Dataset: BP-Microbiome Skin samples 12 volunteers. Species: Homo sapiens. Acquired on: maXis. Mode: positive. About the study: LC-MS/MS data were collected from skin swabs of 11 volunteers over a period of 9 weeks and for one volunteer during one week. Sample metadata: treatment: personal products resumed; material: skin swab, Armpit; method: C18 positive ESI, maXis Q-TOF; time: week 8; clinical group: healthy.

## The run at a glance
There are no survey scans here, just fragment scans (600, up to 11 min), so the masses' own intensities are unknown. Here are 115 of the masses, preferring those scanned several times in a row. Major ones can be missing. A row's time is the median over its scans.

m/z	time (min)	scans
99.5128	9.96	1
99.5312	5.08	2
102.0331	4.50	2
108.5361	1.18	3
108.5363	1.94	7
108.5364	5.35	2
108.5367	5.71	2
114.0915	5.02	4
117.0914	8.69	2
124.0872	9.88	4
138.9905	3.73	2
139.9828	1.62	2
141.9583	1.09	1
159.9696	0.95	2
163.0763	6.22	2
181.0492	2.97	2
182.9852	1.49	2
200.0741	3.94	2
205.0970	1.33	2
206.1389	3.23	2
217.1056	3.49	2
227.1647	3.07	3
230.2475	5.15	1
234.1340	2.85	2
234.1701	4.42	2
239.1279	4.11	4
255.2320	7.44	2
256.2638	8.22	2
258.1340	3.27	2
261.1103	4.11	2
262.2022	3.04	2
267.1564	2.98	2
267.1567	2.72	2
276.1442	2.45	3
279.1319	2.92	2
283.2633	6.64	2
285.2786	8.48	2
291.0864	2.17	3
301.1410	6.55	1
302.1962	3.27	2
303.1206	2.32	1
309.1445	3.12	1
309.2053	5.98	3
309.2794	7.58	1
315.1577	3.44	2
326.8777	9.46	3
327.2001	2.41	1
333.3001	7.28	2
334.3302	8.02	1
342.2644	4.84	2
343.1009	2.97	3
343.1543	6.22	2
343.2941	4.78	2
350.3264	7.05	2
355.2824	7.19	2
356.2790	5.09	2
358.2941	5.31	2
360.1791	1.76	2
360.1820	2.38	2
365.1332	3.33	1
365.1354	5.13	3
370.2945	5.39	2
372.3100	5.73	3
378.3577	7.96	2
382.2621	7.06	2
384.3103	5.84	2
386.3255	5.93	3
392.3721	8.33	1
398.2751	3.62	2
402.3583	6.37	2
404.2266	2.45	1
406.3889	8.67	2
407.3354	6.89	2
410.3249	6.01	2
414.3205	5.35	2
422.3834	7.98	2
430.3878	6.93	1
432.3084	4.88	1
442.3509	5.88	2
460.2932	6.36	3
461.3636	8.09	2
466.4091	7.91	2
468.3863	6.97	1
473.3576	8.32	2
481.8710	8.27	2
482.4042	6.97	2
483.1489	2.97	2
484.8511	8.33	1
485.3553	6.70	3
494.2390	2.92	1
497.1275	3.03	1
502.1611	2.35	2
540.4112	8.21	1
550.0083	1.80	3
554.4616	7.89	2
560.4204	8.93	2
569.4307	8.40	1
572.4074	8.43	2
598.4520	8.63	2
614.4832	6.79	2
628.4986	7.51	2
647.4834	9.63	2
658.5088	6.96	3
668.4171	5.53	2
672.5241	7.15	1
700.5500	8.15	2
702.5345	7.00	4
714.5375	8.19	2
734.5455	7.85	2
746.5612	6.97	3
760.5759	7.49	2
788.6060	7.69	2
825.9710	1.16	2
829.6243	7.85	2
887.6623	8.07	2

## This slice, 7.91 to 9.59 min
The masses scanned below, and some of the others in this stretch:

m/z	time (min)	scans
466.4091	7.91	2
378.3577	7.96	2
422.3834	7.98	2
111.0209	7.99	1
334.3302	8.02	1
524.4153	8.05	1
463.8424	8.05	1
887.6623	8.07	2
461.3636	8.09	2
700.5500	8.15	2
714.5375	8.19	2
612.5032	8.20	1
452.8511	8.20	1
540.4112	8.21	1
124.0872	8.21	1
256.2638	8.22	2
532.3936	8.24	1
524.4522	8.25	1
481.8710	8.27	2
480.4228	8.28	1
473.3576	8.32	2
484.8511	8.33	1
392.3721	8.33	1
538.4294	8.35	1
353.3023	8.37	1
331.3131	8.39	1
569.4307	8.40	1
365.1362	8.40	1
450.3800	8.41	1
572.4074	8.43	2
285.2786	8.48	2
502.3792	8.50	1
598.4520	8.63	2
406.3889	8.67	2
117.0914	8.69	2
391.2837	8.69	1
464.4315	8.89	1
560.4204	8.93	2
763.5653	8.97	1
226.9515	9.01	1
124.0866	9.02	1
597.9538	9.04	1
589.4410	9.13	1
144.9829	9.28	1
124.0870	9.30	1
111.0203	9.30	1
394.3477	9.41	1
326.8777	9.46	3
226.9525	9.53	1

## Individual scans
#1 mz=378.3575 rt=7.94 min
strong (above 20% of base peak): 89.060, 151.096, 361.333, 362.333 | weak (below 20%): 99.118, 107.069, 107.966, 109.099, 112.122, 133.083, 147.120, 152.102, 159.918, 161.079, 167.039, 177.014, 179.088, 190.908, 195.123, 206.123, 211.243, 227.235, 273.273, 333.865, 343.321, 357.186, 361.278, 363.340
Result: Likely formula C21H44O4 ([M+NH4]+, ion C21H48NO4+).
Peak formulas, by exact mass: 99.118: C7H15+; 107.069: C4H11O3+; 151.096: C6H15O4+; 343.321: C21H43O3+ (H2O + NH3 lost); 361.333: C21H45O4+ (NH3 lost)
Possible structures for C21H44O4 [M+NH4]+ (probability): 2-[2-(2-pentadecoxyethoxy)ethoxy]ethanol, CCCCCCCCCCCCCCCOCCOCCOCCO (0.48); other (0.52)

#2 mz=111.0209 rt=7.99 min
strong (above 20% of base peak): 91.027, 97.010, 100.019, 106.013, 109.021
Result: Ion formula probably C2H8O3P+. This scan alone may not settle the call. Much of the strong signal is not assigned to this ion.

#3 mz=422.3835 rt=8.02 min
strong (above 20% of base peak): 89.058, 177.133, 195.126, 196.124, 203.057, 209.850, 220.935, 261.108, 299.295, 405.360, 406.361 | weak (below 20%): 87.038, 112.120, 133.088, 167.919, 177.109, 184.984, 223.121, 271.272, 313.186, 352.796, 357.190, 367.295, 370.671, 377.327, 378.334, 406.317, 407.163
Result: Ion formula probably C23H52NO5+. This scan alone may not settle the call. Much of the strong signal is not assigned to this ion.

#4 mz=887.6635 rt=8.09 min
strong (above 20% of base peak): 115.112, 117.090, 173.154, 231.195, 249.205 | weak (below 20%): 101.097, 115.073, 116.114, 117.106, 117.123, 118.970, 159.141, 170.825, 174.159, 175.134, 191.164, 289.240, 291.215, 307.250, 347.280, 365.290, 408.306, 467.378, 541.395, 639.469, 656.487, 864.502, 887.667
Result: Ion formula probably C46H95O15+.
Peak formulas, by exact mass: 101.097: C6H13O+; 115.112: C7H15O+; 117.090: C6H13O2+; 173.154: C10H21O2+; 175.134: C9H19O3+; 191.164: C10H23O3+; 231.195: C13H27O3+; 249.205: C13H29O4+; 291.215: C15H31O5+; 307.250: C16H35O5+; 347.280: C19H39O5+; 365.290: C19H41O6+; 541.395: C27H57O10+; 639.469: C33H67O11+; 887.667: precursor
Possible structures for C46H94O15 [M+H]+ (probability): CCCCOCC(C)OCC(C)OCC(C)OCC(C)OCC(C)OCC(C)OCC(C)OCC(C)OCC(C)OCC(C)OCC(C)OCC(C)OCC(C)OCC(C)O (0.37); CCCCOC(C)COC(C)COC(C)COC(C)COC(C)COC(C)COC(C)COC(C)COC(C)COC(C)COC(C)COC(C)COC(C)COC(C)CO (0.14); other (0.49)

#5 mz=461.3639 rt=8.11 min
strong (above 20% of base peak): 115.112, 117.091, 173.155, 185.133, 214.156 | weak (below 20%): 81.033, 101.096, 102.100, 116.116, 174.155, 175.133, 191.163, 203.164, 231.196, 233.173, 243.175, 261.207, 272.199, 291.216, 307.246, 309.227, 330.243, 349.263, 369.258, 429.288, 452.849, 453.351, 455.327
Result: Ion formula probably C29H49O4+. This scan alone may not settle the call.
Peak formulas, by exact mass: 81.033: C5H5O+; 101.096: C6H13O+; 115.112: C7H15O+; 117.091: C6H13O2+; 173.155: C10H21O2+; 175.133: C9H19O3+; 185.133: C14H17+; 191.163: C10H23O3+; 203.164: C11H23O3+; 231.196: C13H27O3+; 233.173: C12H25O4+; 243.175: C17H23O+; 261.207: C14H29O4+
Possible structures for C29H48O4 [M+H]+ (probability): Lexacalcitol, C=C1C(=CC=C2CCCC3(C)C2CCC3C(C)OCCCC(O)(CC)CC)CC(O)CC1O (0.10); other (0.90)

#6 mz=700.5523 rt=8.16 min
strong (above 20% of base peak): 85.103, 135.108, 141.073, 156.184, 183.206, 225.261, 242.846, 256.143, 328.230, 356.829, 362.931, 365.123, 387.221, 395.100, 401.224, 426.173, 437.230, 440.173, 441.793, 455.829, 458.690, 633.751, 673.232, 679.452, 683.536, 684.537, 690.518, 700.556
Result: Ion formula probably C36H78NO11+. This scan alone may not settle the call. Much of the strong signal is not assigned to this ion.

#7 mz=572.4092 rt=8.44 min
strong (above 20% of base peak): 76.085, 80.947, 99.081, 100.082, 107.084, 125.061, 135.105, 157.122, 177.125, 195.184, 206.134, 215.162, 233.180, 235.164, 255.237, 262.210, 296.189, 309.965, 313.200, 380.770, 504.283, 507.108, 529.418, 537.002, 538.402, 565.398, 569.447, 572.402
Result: Fragments with one fitting formula: 125.061 C7H9O2+, 76.085 C2H10N3+.

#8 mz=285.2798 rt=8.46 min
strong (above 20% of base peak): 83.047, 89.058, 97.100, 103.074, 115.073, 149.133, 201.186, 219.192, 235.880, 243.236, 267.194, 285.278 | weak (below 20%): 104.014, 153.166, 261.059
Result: Likely formula C18H36O2 ([M+H]+, ion C18H37O2+). Much of the strong signal is not assigned to this ion.

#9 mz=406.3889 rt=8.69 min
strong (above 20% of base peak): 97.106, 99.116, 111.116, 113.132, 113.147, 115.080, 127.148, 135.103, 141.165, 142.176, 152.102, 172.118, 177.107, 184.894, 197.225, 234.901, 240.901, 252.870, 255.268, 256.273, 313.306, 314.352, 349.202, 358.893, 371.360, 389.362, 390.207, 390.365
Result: Composition C23H52NO4+; not identified further. This scan alone may not settle the call. Much of the strong signal is not assigned to this ion.

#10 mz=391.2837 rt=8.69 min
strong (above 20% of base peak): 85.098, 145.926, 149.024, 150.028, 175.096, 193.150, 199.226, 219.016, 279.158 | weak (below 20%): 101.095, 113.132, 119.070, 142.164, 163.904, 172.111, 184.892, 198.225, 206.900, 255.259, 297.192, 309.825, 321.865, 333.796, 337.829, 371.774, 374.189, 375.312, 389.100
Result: Ion formula probably C24H39O4+. Much of the strong signal is not assigned to this ion.

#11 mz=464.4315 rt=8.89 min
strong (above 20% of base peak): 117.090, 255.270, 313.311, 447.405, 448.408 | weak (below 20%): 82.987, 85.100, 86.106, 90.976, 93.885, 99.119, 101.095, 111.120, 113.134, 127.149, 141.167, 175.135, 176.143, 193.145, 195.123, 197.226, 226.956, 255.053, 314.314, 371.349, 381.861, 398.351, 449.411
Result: Likely formula C26H54O5 ([M+NH4]+, ion C26H58NO5+).
Peak formulas, by exact mass: 85.100: C6H13+; 101.095: C6H13O+; 117.090: C6H13O2+; 127.149: C9H19+; 176.143: C12H18N+; 193.145: C9H21O4+; 195.123: C8H19O5+; 197.226: C14H29+; 371.349: C23H47O3+; 447.405: C26H55O5+ (NH3 lost)
Possible structures for C26H54O5 [M+NH4]+ (probability): CCCCCCCCCCCCCCOCC(C)OCC(C)OCC(C)OCC(C)O (in silico) (0.19); other (0.81)

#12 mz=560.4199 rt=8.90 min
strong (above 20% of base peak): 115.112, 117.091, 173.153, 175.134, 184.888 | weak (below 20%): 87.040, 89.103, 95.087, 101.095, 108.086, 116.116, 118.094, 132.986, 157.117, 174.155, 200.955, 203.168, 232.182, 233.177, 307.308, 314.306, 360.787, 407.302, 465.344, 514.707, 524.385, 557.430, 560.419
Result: No confident match or formula.

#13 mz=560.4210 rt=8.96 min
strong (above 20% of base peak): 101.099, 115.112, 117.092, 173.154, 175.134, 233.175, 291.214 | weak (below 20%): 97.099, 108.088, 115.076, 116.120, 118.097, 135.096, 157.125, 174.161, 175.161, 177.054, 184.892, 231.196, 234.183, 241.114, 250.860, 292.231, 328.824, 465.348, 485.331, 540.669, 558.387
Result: Fragments with one fitting formula: 174.161 C8H20N3O+, 117.092 C6H13O2+.

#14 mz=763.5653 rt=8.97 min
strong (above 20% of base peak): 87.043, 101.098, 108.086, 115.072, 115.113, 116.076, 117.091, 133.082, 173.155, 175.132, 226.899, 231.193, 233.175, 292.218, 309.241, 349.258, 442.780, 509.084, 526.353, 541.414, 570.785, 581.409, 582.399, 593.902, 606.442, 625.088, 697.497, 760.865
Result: Fragments with one fitting formula: 173.155 C10H21O2+, 115.113 C7H15O+, 87.043 C4H7O2+.

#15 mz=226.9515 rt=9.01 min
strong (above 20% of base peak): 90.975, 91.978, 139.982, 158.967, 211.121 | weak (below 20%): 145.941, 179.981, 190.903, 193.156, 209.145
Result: Likely salt cluster ion.

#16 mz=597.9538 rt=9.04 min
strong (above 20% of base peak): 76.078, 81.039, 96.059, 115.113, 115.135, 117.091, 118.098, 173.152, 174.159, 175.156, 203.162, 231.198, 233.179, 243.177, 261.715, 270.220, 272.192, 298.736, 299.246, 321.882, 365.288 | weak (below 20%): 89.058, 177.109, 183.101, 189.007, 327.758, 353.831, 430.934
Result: Fragments with one fitting formula: 174.159 C8H20N3O+, 118.098 C4H12N3O+.

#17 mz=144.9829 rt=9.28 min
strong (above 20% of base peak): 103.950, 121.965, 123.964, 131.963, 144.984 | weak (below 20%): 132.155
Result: Likely inorganic or metal-containing ion.

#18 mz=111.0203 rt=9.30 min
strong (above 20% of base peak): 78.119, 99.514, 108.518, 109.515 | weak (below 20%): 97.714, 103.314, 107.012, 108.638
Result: Ion formula probably C2H8O3P+. This scan alone may not settle the call. Much of the strong signal is not assigned to this ion.

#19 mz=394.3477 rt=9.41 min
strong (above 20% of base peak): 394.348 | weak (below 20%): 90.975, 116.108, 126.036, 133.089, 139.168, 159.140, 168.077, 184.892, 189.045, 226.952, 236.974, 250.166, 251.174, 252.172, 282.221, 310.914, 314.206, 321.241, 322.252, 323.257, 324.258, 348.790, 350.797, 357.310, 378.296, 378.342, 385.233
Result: Tentatively DODPA, CC(C)(C)CC(C)(C)c1ccc(Nc2ccc(C(C)(C)CC(C)(C)C)cc2)cc1 or a related isomer (C28H43N, [M+H]+).

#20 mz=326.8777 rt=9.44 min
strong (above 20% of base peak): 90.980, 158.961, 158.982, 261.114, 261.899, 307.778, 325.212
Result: Probably not a sample metabolite as such: salt cluster ion, C2H4O4Cl2F3Na3K+.

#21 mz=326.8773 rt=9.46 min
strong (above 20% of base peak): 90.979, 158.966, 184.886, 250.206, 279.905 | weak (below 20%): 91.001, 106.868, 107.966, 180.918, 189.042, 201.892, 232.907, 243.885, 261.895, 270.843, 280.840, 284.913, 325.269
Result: Likely inorganic or metal-containing ion. This scan alone may not settle the call.

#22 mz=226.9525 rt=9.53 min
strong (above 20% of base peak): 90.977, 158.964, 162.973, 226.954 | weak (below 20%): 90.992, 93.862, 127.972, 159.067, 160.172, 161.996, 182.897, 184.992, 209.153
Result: Likely salt cluster ion. This scan alone may not settle the call.

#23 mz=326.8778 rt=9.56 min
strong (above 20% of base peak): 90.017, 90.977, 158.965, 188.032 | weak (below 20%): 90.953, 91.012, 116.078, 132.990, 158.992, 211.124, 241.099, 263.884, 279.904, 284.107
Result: Likely inorganic or metal-containing ion. This scan alone may not settle the call.

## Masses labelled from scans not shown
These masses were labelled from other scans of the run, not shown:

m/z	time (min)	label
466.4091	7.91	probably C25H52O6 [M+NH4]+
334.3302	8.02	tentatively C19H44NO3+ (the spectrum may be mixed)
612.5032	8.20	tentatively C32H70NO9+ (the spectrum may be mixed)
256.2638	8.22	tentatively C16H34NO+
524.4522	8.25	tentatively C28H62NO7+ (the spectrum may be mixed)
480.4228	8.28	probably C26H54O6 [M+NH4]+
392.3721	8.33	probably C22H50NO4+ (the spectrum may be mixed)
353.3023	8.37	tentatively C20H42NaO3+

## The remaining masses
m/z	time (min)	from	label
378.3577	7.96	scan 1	probably C21H44O4 [M+NH4]+
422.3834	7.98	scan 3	tentatively C23H52NO5+ (the spectrum may be mixed)
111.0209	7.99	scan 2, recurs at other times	tentatively C2H8O3P+ (the spectrum may be mixed) (perhaps background, or a peak's tail)
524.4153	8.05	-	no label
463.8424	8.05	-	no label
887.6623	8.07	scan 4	tentatively C46H95O15+
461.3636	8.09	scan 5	tentatively C29H49O4+
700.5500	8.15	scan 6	tentatively C36H78NO11+ (the spectrum may be mixed)
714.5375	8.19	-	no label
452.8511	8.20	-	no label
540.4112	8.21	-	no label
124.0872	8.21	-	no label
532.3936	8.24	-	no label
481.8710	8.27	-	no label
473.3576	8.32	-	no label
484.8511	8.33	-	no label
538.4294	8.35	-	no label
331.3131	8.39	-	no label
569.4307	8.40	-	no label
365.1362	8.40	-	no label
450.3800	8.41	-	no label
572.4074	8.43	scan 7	no label
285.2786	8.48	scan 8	probably C18H36O2 [M+H]+ (the spectrum may be mixed)
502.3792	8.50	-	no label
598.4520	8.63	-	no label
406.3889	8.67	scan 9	probably C23H52NO4+ (the spectrum may be mixed)
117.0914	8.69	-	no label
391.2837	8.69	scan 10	tentatively C24H39O4+ (the spectrum may be mixed)
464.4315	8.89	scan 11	probably C26H54O5 [M+NH4]+
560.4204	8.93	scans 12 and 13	no label
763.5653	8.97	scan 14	no label
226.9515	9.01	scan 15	probably a salt cluster ion
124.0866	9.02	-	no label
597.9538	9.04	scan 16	no label
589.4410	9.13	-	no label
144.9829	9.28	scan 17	probably an inorganic or metal-containing ion
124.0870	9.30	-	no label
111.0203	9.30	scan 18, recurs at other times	tentatively C2H8O3P+ (the spectrum may be mixed) (perhaps background, or a peak's tail)
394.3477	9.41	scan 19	tentatively DODPA or an isomer, C28H43N [M+H]+, usually a lab contaminant
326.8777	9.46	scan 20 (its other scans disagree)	probably a salt cluster ion
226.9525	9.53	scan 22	probably a salt cluster ion